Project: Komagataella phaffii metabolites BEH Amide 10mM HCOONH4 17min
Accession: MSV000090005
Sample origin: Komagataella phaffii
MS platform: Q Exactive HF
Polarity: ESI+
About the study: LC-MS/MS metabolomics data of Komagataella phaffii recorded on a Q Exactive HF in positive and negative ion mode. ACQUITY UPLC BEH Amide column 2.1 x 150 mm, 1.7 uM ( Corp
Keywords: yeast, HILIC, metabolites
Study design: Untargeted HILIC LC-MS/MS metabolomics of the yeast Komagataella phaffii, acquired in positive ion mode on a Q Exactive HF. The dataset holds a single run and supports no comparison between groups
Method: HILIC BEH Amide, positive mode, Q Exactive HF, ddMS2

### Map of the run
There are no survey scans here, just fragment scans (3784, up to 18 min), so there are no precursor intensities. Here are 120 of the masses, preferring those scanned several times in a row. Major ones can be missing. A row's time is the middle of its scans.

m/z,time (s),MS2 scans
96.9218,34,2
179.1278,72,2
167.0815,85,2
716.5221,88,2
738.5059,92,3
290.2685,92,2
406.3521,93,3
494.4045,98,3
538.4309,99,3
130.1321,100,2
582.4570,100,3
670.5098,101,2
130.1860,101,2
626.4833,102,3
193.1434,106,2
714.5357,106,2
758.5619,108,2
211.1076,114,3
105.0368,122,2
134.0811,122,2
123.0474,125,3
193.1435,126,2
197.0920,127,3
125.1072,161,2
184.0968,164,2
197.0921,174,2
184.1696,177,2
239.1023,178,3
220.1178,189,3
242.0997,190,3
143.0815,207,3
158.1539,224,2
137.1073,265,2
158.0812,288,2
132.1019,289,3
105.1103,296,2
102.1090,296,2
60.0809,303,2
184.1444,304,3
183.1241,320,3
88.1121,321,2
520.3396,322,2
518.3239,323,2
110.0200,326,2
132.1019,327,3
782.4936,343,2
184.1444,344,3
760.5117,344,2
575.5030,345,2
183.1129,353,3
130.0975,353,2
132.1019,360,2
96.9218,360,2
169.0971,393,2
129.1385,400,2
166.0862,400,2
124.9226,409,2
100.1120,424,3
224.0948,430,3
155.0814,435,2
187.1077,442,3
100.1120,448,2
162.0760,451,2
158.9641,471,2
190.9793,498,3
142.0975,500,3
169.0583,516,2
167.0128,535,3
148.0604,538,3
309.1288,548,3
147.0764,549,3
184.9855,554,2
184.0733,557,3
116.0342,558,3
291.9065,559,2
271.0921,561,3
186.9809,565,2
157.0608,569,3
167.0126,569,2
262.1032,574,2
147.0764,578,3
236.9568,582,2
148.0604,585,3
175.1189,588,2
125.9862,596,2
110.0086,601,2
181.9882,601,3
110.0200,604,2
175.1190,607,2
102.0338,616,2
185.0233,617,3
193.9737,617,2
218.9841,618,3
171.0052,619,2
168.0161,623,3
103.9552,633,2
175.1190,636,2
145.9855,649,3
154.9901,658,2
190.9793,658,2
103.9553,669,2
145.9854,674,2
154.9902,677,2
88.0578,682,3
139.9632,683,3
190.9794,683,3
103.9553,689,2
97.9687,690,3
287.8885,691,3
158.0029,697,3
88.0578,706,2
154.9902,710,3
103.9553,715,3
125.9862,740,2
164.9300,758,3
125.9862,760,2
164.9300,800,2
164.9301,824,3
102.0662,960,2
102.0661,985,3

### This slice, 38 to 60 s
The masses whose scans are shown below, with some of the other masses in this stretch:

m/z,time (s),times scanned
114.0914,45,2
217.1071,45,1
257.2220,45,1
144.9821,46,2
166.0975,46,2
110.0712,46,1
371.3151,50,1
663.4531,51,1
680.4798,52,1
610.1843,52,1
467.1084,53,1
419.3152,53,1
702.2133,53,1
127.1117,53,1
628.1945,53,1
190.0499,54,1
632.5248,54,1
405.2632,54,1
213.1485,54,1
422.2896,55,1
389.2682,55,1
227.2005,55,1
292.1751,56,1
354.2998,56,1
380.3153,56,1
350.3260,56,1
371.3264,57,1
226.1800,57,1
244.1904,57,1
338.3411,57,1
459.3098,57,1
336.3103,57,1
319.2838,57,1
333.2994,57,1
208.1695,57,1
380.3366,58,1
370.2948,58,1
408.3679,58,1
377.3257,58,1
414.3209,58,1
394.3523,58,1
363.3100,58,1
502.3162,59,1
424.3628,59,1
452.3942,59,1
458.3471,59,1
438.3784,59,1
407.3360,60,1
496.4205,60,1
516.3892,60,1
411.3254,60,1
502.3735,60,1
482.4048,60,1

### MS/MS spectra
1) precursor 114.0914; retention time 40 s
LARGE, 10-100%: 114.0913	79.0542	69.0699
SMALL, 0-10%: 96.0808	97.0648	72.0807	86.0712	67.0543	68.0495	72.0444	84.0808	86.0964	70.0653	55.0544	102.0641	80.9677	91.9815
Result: Ion formula C6H12NO+; adduct and structure open. (p = 1.00).
Peaks: 55.0544 C4H7+ (C2H5NO lost) | 67.0543 C5H7+ (CH5NO lost) | 68.0495 C4H6N+ (C2H6O lost) | 69.0699 C5H9+ (CH3NO lost) | 70.0653 C4H8N+ (C2H4O lost) | 72.0444 C3H6NO+ (C3H6 lost) | 72.0807 C4H10N+ (C2H2O lost) | 79.0542 C6H7+ (H2O + NH3 lost) | 84.0808 C5H10N+ (CH2O lost) | 86.0964 C5H12N+ (CO lost) | 96.0808 C6H10N+ (H2O lost) | 97.0648 C6H9O+ (NH3 lost) | 114.0913 C6H12NO+ precursor

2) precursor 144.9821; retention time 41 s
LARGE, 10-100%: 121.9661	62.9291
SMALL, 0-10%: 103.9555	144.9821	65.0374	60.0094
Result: Likely inorganic or metal-containing ion. (p = 0.80)

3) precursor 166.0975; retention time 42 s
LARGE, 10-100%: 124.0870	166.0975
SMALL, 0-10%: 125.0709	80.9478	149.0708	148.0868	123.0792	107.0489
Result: C8H12N3O+; most likely C8H11N3O as [M+H]+. No structure assigned. (p = 0.99). Likely class: Organonitrogen compounds.
Possible structures for C8H11N3O [M+H]+ (probability): 0.05 N-(4,6-dimethylpyrimidin-2-yl)acetamide, CC(=O)Nc1nc(C)cc(C)n1 | 0.05 N-(2,5-dimethylpyrimidin-4-yl)acetamide, CC(=O)Nc1nc(C)ncc1C (in silico) | 0.90 not listed
Peaks: 124.0870 C6H10N3+ (C2H2O lost) | 125.0709 C6H9N2O+ (C2H3N lost) | 166.0975 C8H12N3O+ precursor

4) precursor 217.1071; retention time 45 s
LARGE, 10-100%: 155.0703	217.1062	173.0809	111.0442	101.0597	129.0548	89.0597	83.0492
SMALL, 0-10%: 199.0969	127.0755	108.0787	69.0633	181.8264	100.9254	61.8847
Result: [M+H]+ of C10H16O5; a weak lead is Lactone G (AA-DEG), O=C1CCCCC(=O)OCCOCCO1 or something close to it. (p = 0.61).
Possible structures for C10H16O5 [M+H]+ (probability): 0.31 Lactone G (AA-DEG), O=C1CCCCC(=O)OCCOCCO1 | 0.69 not listed
Peaks: 83.0492 C5H7O+ | 89.0597 C4H9O2+ | 101.0597 C5H9O2+ | 111.0442 C6H7O2+ | 127.0755 C7H11O2+ (C3H6O3 lost) | 129.0548 C6H9O3+ (C4H8O2 lost) | 155.0703 C8H11O3+ (C2H6O2 lost) | 173.0809 C8H13O4+ (C2H4O lost) | 199.0969 C10H15O4+ (H2O lost) | 217.1062 C10H17O5+ precursor

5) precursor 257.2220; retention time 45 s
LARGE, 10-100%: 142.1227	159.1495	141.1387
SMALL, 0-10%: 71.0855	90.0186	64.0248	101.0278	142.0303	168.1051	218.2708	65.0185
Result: C14H29N2O2+; most likely C14H28N2O2 as [M+H]+. No structure assigned. (p = 0.96). Likely class: Fatty Acyls.
Possible structures for C14H28N2O2 [M+H]+ (probability): 0.20 N-[2-(hexanoylamino)ethyl]hexanamide, CCCCCC(=O)NCCNC(=O)CCCCC | 0.06 2-ethyl-N-[2-(2-ethylbutanoylamino)ethyl]butanamide, CCC(CC)C(=O)NCCNC(=O)C(CC)CC | 0.74 not listed
Peaks: 71.0855 C5H11+ | 141.1387 C8H17N2+ | 142.1227 C8H16NO+ | 159.1495 C8H19N2O+ (C6H10O lost)

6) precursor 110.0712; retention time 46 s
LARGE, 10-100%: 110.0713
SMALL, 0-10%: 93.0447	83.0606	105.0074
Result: C5H8N3+; most likely C5H7N3 as [M+H]+. No structure assigned. (p = 0.91).
Peaks: 83.0606 C4H7N2+ (HCN lost) | 93.0447 C5H5N2+ (NH3 lost) | 110.0713 C5H8N3+ precursor

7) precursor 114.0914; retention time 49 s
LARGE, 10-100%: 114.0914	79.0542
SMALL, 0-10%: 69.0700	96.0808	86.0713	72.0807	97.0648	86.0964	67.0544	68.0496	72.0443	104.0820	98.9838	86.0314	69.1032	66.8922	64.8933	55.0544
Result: Ion formula C6H12NO+; adduct and structure open. (p = 1.00).
Peaks: 55.0544 C4H7+ (C2H5NO lost) | 67.0544 C5H7+ (CH5NO lost) | 68.0496 C4H6N+ (C2H6O lost) | 69.0700 C5H9+ (CH3NO lost) | 72.0443 C3H6NO+ (C3H6 lost) | 72.0807 C4H10N+ (C2H2O lost) | 79.0542 C6H7+ (H2O + NH3 lost) | 86.0964 C5H12N+ (CO lost) | 96.0808 C6H10N+ (H2O lost) | 97.0648 C6H9O+ (NH3 lost) | 114.0914 C6H12NO+ precursor

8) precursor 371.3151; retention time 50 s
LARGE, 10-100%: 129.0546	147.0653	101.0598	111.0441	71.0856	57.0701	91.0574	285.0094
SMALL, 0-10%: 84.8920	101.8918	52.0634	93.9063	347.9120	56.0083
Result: C22H42O4, [M+H]+: Di(2-ethylhexyl) adipate or an isomer (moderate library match). CCCCC(CC)COC(=O)CCCCC(=O)OCC(CC)CCCC. Class: Lipids and lipid-like molecules > Fatty Acyls.
Peaks: 57.0701 C4H9+ | 71.0856 C5H11+ | 101.0598 C5H9O2+ | 111.0441 C6H7O2+ | 129.0546 C6H9O3+ | 147.0653 C6H11O4+

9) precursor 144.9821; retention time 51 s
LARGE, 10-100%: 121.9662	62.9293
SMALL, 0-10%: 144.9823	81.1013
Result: Likely inorganic or metal-containing ion. This scan alone may not settle the call. (p = 0.78)

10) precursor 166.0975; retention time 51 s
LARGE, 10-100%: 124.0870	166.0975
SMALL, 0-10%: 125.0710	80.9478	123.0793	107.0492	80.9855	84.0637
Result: C8H12N3O+; most likely C8H11N3O as [M+H]+. No structure assigned. (p = 0.99). Likely class: Organonitrogen compounds.
Possible structures for C8H11N3O [M+H]+ (probability): 0.05 N-(4,6-dimethylpyrimidin-2-yl)acetamide, CC(=O)Nc1nc(C)cc(C)n1 | 0.05 N-(2,5-dimethylpyrimidin-4-yl)acetamide, CC(=O)Nc1nc(C)ncc1C (in silico) | 0.90 not listed
Peaks: 124.0870 C6H10N3+ (C2H2O lost) | 125.0710 C6H9N2O+ (C2H3N lost) | 166.0975 C8H12N3O+ precursor

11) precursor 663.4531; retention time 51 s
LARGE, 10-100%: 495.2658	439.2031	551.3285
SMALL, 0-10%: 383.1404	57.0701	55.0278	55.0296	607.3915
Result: [M+H]+ of C42H63O4P, probably Tris(2,4-di-tert-butylphenyl)phosphate, CC(C)(C)c1ccc(OP(=O)(Oc2ccc(C(C)(C)C)cc2C(C)(C)C)Oc2ccc(C(C)(C)C)cc2C(C)(C)C)c(C(C)(C)C)c1. (p = 0.77). Likely class: Organic phosphoric acids and derivatives.
Possible structures for C42H63O4P [M+H]+ (probability): 0.77 Tris(2,4-di-tert-butylphenyl)phosphate, CC(C)(C)c1ccc(OP(=O)(Oc2ccc(C(C)(C)C)cc2C(C)(C)C)Oc2ccc(C(C)(C)C)cc2C(C)(C)C)c(C(C)(C)C)c1 | 0.04 tris(3,5-ditert-butylphenyl) phosphate, CC(C)(C)c1cc(OP(=O)(Oc2cc(C(C)(C)C)cc(C(C)(C)C)c2)Oc2cc(C(C)(C)C)cc(C(C)(C)C)c2)cc(C(C)(C)C)c1 | 0.19 not listed
Peaks: 383.1404 C22H24O4P+ | 439.2031 C26H32O4P+ | 495.2658 C30H40O4P+ | 551.3285 C34H48O4P+

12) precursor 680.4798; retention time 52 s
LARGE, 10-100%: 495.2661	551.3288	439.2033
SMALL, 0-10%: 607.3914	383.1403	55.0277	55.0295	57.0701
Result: Comes out with scan 11, and together they fit one molecule, C42H63O4P, as [M+H]+ there and [M+NH4]+ here. [M+NH4]+ of C42H63O4P; best candidate, uncertain: Tris(2,4-di-tert-butylphenyl)phosphate, CC(C)(C)c1ccc(OP(=O)(Oc2ccc(C(C)(C)C)cc2C(C)(C)C)Oc2ccc(C(C)(C)C)cc2C(C)(C)C)c(C(C)(C)C)c1. (p = 0.63). Likely class: Organic phosphoric acids and derivatives.
Possible structures for C42H63O4P [M+NH4]+ (probability): 0.63 Tris(2,4-di-tert-butylphenyl)phosphate, CC(C)(C)c1ccc(OP(=O)(Oc2ccc(C(C)(C)C)cc2C(C)(C)C)Oc2ccc(C(C)(C)C)cc2C(C)(C)C)c(C(C)(C)C)c1 | 0.37 not listed
Peaks: 439.2033 C26H32O4P+ | 495.2661 C30H40O4P+ | 551.3288 C34H48O4P+ | 607.3914 C38H56O4P+ (C4H11N lost)

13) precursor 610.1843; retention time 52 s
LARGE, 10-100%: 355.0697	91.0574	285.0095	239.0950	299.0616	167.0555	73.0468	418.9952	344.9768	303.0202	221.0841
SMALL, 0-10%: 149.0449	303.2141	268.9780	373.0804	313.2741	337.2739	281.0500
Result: Likely siloxane background ion. (p = 0.95)

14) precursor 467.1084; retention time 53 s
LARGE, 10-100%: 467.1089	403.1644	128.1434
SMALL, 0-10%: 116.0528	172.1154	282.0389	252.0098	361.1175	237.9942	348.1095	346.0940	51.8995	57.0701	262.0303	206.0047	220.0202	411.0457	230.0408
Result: Neutral losses: C4H8 to 411.0457. Low-mass fragments fit 128.1434 C8H18N+, 57.0701 C4H9+. No formula scored well. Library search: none.

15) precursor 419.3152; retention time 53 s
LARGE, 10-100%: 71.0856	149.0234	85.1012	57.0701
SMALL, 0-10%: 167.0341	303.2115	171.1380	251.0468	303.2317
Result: Precursor ion composition C26H43O4+; no structure assigned.
Peaks: 57.0701 C4H9+ | 71.0856 C5H11+ | 85.1012 C6H13+ | 149.0234 C8H5O3+

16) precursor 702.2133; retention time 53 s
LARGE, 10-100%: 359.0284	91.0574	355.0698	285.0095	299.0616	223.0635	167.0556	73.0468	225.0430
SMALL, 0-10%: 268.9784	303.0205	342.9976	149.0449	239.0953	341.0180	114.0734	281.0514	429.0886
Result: Likely siloxane background ion. (p = 0.95)

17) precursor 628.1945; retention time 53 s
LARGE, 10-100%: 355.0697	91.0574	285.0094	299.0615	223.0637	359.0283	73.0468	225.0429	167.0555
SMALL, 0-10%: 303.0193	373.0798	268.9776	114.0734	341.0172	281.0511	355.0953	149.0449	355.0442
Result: Likely siloxane background ion. (p = 0.95)

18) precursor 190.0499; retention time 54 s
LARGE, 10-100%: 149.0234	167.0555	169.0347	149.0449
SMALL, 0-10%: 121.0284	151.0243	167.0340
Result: Best ion formula, uncertain: C10H8NO3+. (p = 0.66).
Peaks: 149.0234 C8H5O3+ (C2H3N lost)

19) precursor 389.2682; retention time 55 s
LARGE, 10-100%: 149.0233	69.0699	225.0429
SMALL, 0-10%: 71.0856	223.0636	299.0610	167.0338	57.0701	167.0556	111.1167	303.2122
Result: C24H37O4+; most likely C24H36O4 as [M+H]+. No structure assigned. (p = 0.87). Likely class: Benzene and substituted derivatives.
Possible structures for C24H36O4 [M+H]+ (probability): 0.14 2-O-(2-cyclohexylethyl) 1-O-octyl benzene-1,2-dicarboxylate, CCCCCCCCOC(=O)c1ccccc1C(=O)OCCC1CCCCC1 | 0.14 CCCCC(CC)COC(=O)c1ccccc1C(=O)OCCC1CCCCC1 | 0.05 2-O-(2-ethylcyclohexyl) 1-O-octyl benzene-1,2-dicarboxylate, CCCCCCCCOC(=O)c1ccccc1C(=O)OC1CCCCC1CC | 0.67 not listed
Peaks: 57.0701 C4H9+ | 69.0699 C5H9+ | 71.0856 C5H11+ | 149.0233 C8H5O3+ | 167.0338 C8H7O4+

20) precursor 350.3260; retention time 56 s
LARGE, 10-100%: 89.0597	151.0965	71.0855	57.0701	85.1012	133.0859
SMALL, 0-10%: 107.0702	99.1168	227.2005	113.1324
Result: [M+NH4]+ of C19H40O4; a weak lead is 2-[2-(2-tridecoxyethoxy)ethoxy]ethanol, CCCCCCCCCCCCCOCCOCCOCCO or something close to it. (p = 0.58). Likely class: Organooxygen compounds.
Peaks: 57.0701 C4H9+ | 71.0855 C5H11+ | 85.1012 C6H13+ | 107.0702 C4H11O3+ | 151.0965 C6H15O4+

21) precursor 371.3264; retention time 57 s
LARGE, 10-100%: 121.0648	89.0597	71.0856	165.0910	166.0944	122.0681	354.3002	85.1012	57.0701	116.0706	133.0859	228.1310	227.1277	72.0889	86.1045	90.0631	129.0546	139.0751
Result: Best ion formula, uncertain: C21H43N2O3+. (p = 0.80).
Peaks: 57.0701 C4H9+ | 71.0856 C5H11+ | 85.1012 C6H13+ | 116.0706 C5H10NO2+ | 121.0648 C8H9O+ | 129.0546 C6H9O3+ | 139.0751 C8H11O2+ | 165.0910 C10H13O2+ | 354.3002 C21H40NO3+ (NH3 lost)

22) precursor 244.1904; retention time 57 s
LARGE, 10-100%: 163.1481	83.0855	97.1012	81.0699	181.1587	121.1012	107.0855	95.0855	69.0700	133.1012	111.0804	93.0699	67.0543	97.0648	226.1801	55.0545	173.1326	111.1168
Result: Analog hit: Brassylic acid | O=C(O)CCCCCCCCCCCC(=O)O | [M+H]+ | delta -0.9840 | +HN -O. So [M+H]+ of C13H25NO3. Reads as O replaced by NH (such as acid to amide).
Peaks: 55.0545 C4H7+ | 67.0543 C5H7+ | 69.0700 C5H9+ | 81.0699 C6H9+ | 83.0855 C6H11+ | 93.0699 C7H9+ | 95.0855 C7H11+ | 97.0648 C6H9O+ | 97.1012 C7H13+ | 107.0855 C8H11+ | 111.0804 C7H11O+ | 121.1012 C9H13+ | 163.1481 C12H19+ | 173.1326 C13H17+ | 181.1587 C12H21O+ (CH5NO2 lost) | 226.1801 C13H24NO2+ (H2O lost)

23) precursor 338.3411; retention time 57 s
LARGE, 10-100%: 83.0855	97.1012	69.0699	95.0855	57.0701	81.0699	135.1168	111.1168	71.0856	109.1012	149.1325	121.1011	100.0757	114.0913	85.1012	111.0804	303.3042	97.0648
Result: C22H44NO+; most likely C22H43NO as [M+H]+. No structure assigned. (p = 0.95). Likely class: Fatty Acyls.
Peaks: 57.0701 C4H9+ | 69.0699 C5H9+ | 71.0856 C5H11+ | 81.0699 C6H9+ | 83.0855 C6H11+ | 85.1012 C6H13+ | 95.0855 C7H11+ | 97.0648 C6H9O+ | 97.1012 C7H13+ | 100.0757 C5H10NO+ | 109.1012 C8H13+ | 111.0804 C7H11O+ | 111.1168 C8H15+ | 114.0913 C6H12NO+ | 121.1011 C9H13+ | 135.1168 C10H15+ | 149.1325 C11H17+ | 303.3042 C22H39+ (H2O + NH3 lost)

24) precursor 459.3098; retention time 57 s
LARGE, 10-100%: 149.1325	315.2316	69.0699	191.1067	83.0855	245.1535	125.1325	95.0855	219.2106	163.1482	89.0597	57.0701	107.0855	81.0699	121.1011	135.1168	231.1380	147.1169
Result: [M+H]+ of C28H42O5; a weak lead is Chaxine B, CC(C)C(C)C=CC(C)C1CCC2C(=CC(=O)OC3(C)CCC(O)CC3=O)C(=O)CCC21C or something close to it. (p = 0.50). Likely class: Prenol lipids.
Possible structures for C28H42O5 [M+H]+ (probability): 0.41 Chaxine B, CC(C)C(C)C=CC(C)C1CCC2C(=CC(=O)OC3(C)CCC(O)CC3=O)C(=O)CCC21C | 0.16 CC(C)C(C)C=CC(C)C1CCC2C(=CC(=O)OC3CCC(C)(O)C(=O)C3)C(=O)CCC21C | 0.43 not listed
Peaks: 57.0701 C4H9+ | 69.0699 C5H9+ | 81.0699 C6H9+ | 83.0855 C6H11+ | 95.0855 C7H11+ | 107.0855 C8H11+ | 121.1011 C9H13+ | 125.1325 C9H17+ | 135.1168 C10H15+ | 147.1169 C11H15+ | 149.1325 C11H17+ | 163.1482 C12H19+ | 191.1067 C12H15O2+ | 219.2106 C16H27+ | 231.1380 C15H19O2+ | 245.1535 C16H21O2+ | 315.2316 C21H31O2+

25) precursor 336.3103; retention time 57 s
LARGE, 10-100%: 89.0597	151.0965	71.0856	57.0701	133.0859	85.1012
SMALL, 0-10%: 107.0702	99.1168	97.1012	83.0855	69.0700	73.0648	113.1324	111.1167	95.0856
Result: [M+NH4]+ of C18H38O4; probably Triethylene Glycol Monododecyl Ether, CCCCCCCCCCCCOCCOCCOCCO or a near isomer. (p = 0.79). Likely class: Organooxygen compounds.
Peaks: 57.0701 C4H9+ | 71.0856 C5H11+ | 85.1012 C6H13+ | 107.0702 C4H11O3+ | 151.0965 C6H15O4+

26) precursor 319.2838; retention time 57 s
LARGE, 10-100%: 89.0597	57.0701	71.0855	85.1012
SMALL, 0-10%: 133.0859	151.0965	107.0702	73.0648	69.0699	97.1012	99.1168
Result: Appears at about the same time as scan 25, and together they fit one molecule, C18H38O4, as [M+NH4]+ there and [M+H]+ here. Triethylene Glycol Monododecyl Ether, C18H38O4, [M+H]+, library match (level 2). SMILES CCCCCCCCCCCCOCCOCCOCCO Chain, branch and double-bond positions are not determined.
Peaks: 57.0701 C4H9+ | 71.0855 C5H11+ | 73.0648 C4H9O+ | 85.1012 C6H13+ | 97.1012 C7H13+ | 99.1168 C7H15+ | 107.0702 C4H11O3+ | 151.0965 C6H15O4+

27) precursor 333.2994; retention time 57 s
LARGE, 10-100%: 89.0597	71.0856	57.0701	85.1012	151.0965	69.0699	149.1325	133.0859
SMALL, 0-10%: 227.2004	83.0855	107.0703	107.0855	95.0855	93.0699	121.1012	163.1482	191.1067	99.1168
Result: Elutes with scan 20, and together they fit one molecule, C19H40O4, as [M+NH4]+ there and [M+H]+ here. [M+H]+ of C19H40O4; a weak lead is 2-[2-(2-tridecoxyethoxy)ethoxy]ethanol, CCCCCCCCCCCCCOCCOCCOCCO or something close to it. (p = 0.63). Likely class: Organooxygen compounds.
Peaks: 57.0701 C4H9+ | 69.0699 C5H9+ | 71.0856 C5H11+ | 83.0855 C6H11+ | 85.1012 C6H13+ | 107.0703 C4H11O3+ | 107.0855 C8H11+ | 149.1325 C11H17+ | 151.0965 C6H15O4+

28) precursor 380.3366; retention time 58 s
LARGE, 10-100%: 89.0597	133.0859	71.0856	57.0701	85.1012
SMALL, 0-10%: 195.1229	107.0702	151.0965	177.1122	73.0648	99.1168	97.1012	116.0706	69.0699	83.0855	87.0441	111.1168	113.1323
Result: [M+NH4]+ of C20H42O5; probably 3,6,9,12-Tetraoxatetracosan-1-ol, CCCCCCCCCCCCOCCOCCOCCOCCO or a near isomer. (p = 0.81). Likely class: Organooxygen compounds.
Peaks: 57.0701 C4H9+ | 71.0856 C5H11+ | 85.1012 C6H13+ | 107.0702 C4H11O3+ | 151.0965 C6H15O4+ | 195.1229 C8H19O5+

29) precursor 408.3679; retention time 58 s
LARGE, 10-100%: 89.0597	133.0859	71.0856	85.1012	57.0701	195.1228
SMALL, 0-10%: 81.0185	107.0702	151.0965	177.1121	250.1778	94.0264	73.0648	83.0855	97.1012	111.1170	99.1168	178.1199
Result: [M+NH4]+ of C22H46O5; a weak lead is 2-[2-[2-(2-tetradecoxyethoxy)ethoxy]ethoxy]ethanol, CCCCCCCCCCCCCCOCCOCCOCCOCCO or something close to it. (p = 0.61). Likely class: Organooxygen compounds.
Peaks: 57.0701 C4H9+ | 71.0856 C5H11+ | 85.1012 C6H13+ | 107.0702 C4H11O3+ | 151.0965 C6H15O4+ | 195.1228 C8H19O5+

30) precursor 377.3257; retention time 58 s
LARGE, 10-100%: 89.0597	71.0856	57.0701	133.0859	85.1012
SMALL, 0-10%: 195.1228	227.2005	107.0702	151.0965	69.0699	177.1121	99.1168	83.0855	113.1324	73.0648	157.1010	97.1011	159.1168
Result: [M+H]+ of C21H44O5; a weak lead is 2-[2-[2-(2-tridecoxyethoxy)ethoxy]ethoxy]ethanol, CCCCCCCCCCCCCOCCOCCOCCOCCO or something close to it. (p = 0.58). Likely class: Organooxygen compounds.
Peaks: 57.0701 C4H9+ | 69.0699 C5H9+ | 71.0856 C5H11+ | 85.1012 C6H13+ | 107.0702 C4H11O3+ | 151.0965 C6H15O4+ | 195.1228 C8H19O5+

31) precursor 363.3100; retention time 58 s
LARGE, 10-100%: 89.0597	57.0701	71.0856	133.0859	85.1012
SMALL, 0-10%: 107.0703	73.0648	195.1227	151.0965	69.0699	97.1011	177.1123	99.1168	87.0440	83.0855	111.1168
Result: Comes out with scan 28, and together they fit one molecule, C20H42O5, as [M+NH4]+ there and [M+H]+ here. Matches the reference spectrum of 3,6,9,12-Tetraoxatetracosan-1-ol. Formula C20H42O5, ion [M+H]+, structure CCCCCCCCCCCCOCCOCCOCCOCCO. The spectrum does not place double bonds or branches.
Peaks: 57.0701 C4H9+ | 69.0699 C5H9+ | 71.0856 C5H11+ | 73.0648 C4H9O+ | 83.0855 C6H11+ | 85.1012 C6H13+ | 87.0440 C4H7O2+ | 97.1011 C7H13+ | 99.1168 C7H15+ | 107.0703 C4H11O3+ | 111.1168 C8H15+ | 151.0965 C6H15O4+ | 195.1227 C8H19O5+

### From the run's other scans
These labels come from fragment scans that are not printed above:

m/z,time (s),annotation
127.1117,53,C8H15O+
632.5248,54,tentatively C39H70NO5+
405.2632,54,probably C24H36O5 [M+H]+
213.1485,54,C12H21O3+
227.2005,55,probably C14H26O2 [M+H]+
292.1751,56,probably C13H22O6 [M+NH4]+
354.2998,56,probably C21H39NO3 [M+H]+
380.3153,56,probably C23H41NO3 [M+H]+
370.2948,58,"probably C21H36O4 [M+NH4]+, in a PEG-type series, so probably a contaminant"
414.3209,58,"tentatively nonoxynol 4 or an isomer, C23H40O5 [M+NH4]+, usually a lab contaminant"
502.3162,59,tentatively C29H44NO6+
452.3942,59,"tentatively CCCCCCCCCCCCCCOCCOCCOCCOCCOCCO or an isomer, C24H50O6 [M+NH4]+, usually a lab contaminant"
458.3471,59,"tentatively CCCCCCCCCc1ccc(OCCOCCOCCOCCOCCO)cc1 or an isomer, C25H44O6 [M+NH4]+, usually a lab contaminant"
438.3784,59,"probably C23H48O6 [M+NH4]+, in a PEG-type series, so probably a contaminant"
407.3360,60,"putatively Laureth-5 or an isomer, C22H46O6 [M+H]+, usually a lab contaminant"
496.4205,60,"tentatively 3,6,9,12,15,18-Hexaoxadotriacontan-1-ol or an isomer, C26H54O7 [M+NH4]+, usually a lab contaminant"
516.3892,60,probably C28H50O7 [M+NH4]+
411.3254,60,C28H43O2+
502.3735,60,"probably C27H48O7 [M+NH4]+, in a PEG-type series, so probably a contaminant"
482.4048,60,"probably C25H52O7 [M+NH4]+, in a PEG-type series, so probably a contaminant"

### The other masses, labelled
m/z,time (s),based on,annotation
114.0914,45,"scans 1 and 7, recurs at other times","C6H12NO+ (perhaps background, or a peak's tail)"
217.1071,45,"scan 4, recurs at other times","tentatively Lactone G (AA-DEG) or an isomer, C10H16O5 [M+H]+, usually a lab contaminant (perhaps background, or a peak's tail)"
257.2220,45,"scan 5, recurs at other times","probably C14H28N2O2 [M+H]+ (perhaps background, or a peak's tail)"
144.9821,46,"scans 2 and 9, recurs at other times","probably an inorganic or metal-containing ion (perhaps background, or a peak's tail)"
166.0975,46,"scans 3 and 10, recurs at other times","probably C8H11N3O [M+H]+ (perhaps background, or a peak's tail)"
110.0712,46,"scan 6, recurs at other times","probably C5H7N3 [M+H]+ (perhaps background, or a peak's tail)"
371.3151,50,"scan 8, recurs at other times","tentatively Di(2-ethylhexyl) adipate or an isomer, C22H42O4 [M+H]+, usually a lab contaminant (perhaps background, or a peak's tail)"
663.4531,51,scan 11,"likely Tris(2,4-di-tert-butylphenyl)phosphate, C42H63O4P [M+H]+, usually a lab contaminant"
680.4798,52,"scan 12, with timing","probably [M+NH4]+ of the molecule that gives 663.4531 (likely Tris(2,4-di-tert-butylphenyl)phosphate), usually a lab contaminant"
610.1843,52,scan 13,probably a siloxane background ion
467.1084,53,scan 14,no label
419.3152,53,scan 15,C26H43O4+
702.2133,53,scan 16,probably a siloxane background ion
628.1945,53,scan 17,probably a siloxane background ion
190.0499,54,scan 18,tentatively C10H8NO3+
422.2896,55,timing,probably [M+NH4]+ of the molecule that gives 405.2632 (C24H36O5)
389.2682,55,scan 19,probably C24H36O4 [M+H]+
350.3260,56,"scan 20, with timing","probably [M+NH4]+ of the molecule that gives 333.2994 (tentatively 2-[2-(2-tridecoxyethoxy)ethoxy]ethanol or an isomer), usually a lab contaminant"
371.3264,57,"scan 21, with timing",probably [M+NH4]+ of the molecule that gives 354.2998 (C21H39NO3)
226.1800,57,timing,probably [M+H-H2O]+ of the molecule that gives 244.1904 (C13H25NO3)
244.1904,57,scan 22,probably C13H25NO3 [M+H]+
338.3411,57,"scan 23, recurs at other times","probably C22H43NO [M+H]+ (perhaps background, or a peak's tail)"
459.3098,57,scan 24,"tentatively Chaxine B or an isomer, C28H42O5 [M+H]+"
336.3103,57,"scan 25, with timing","probably [M+NH4]+ of the molecule that gives 319.2838 (putatively Triethylene Glycol Monododecyl Ether or an isomer), usually a lab contaminant"
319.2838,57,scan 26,"putatively Triethylene Glycol Monododecyl Ether or an isomer, C18H38O4 [M+H]+, usually a lab contaminant"
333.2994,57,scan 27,"tentatively 2-[2-(2-tridecoxyethoxy)ethoxy]ethanol or an isomer, C19H40O4 [M+H]+, usually a lab contaminant"
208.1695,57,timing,probably [M+H-2H2O]+ of the molecule that gives 244.1904 (C13H25NO3)
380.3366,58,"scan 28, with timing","probably [M+NH4]+ of the molecule that gives 363.3100 (putatively 3,6,9,12-Tetraoxatetracosan-1-ol or an isomer), usually a lab contaminant"
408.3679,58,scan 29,"tentatively 2-[2-[2-(2-tetradecoxyethoxy)ethoxy]ethoxy]ethanol or an isomer, C22H46O5 [M+NH4]+, usually a lab contaminant"
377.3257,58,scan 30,"tentatively 2-[2-[2-(2-tridecoxyethoxy)ethoxy]ethoxy]ethanol or an isomer, C21H44O5 [M+H]+, usually a lab contaminant"
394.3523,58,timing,"probably [M+NH4]+ of the molecule that gives 377.3257 (C21H44O5), usually a lab contaminant"
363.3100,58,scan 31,"putatively 3,6,9,12-Tetraoxatetracosan-1-ol or an isomer, C20H42O5 [M+H]+, usually a lab contaminant"
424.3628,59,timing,"probably [M+NH4]+ of the molecule that gives 407.3360 (putatively Laureth-5 or an isomer), usually a lab contaminant"

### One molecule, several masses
- At 51 s, 2 masses probably come from one molecule, likely Tris(2,4-di-tert-butylphenyl)phosphate (C42H63O4P), usually a lab contaminant: 663.4531 [M+H]+ and 680.4798 [M+NH4]+.
- At 54 s, 2 masses probably come from one molecule, C24H36O5: 405.2632 [M+H]+ and 422.2896 [M+NH4]+.
- At 56 s, 2 masses probably come from one molecule, C21H39NO3: 354.2998 [M+H]+ and 371.3264 [M+NH4]+.
- At 57 s, 3 masses probably come from one molecule, C13H25NO3: 244.1904 [M+H]+, 226.1800 [M+H-H2O]+ and 208.1695 [M+H-2H2O]+.
- At 57 s, 2 masses probably come from one molecule, putatively Triethylene Glycol Monododecyl Ether or an isomer (C18H38O4), usually a lab contaminant: 319.2838 [M+H]+ and 336.3103 [M+NH4]+.
- At 57 s, 2 masses probably come from one molecule, tentatively 2-[2-(2-tridecoxyethoxy)ethoxy]ethanol or an isomer (C19H40O4), usually a lab contaminant: 333.2994 [M+H]+ and 350.3260 [M+NH4]+.
- At 58 s, 2 masses probably come from one molecule, tentatively 2-[2-[2-(2-tridecoxyethoxy)ethoxy]ethoxy]ethanol or an isomer (C21H44O5), usually a lab contaminant: 377.3257 [M+H]+ and 394.3523 [M+NH4]+.
- At 58 s, 2 masses probably come from one molecule, putatively 3,6,9,12-Tetraoxatetracosan-1-ol or an isomer (C20H42O5), usually a lab contaminant: 363.3100 [M+H]+ and 380.3366 [M+NH4]+.
- At 60 s, 2 masses probably come from one molecule, putatively Laureth-5 or an isomer (C22H46O6), usually a lab contaminant: 407.3360 [M+H]+ and 424.3628 [M+NH4]+.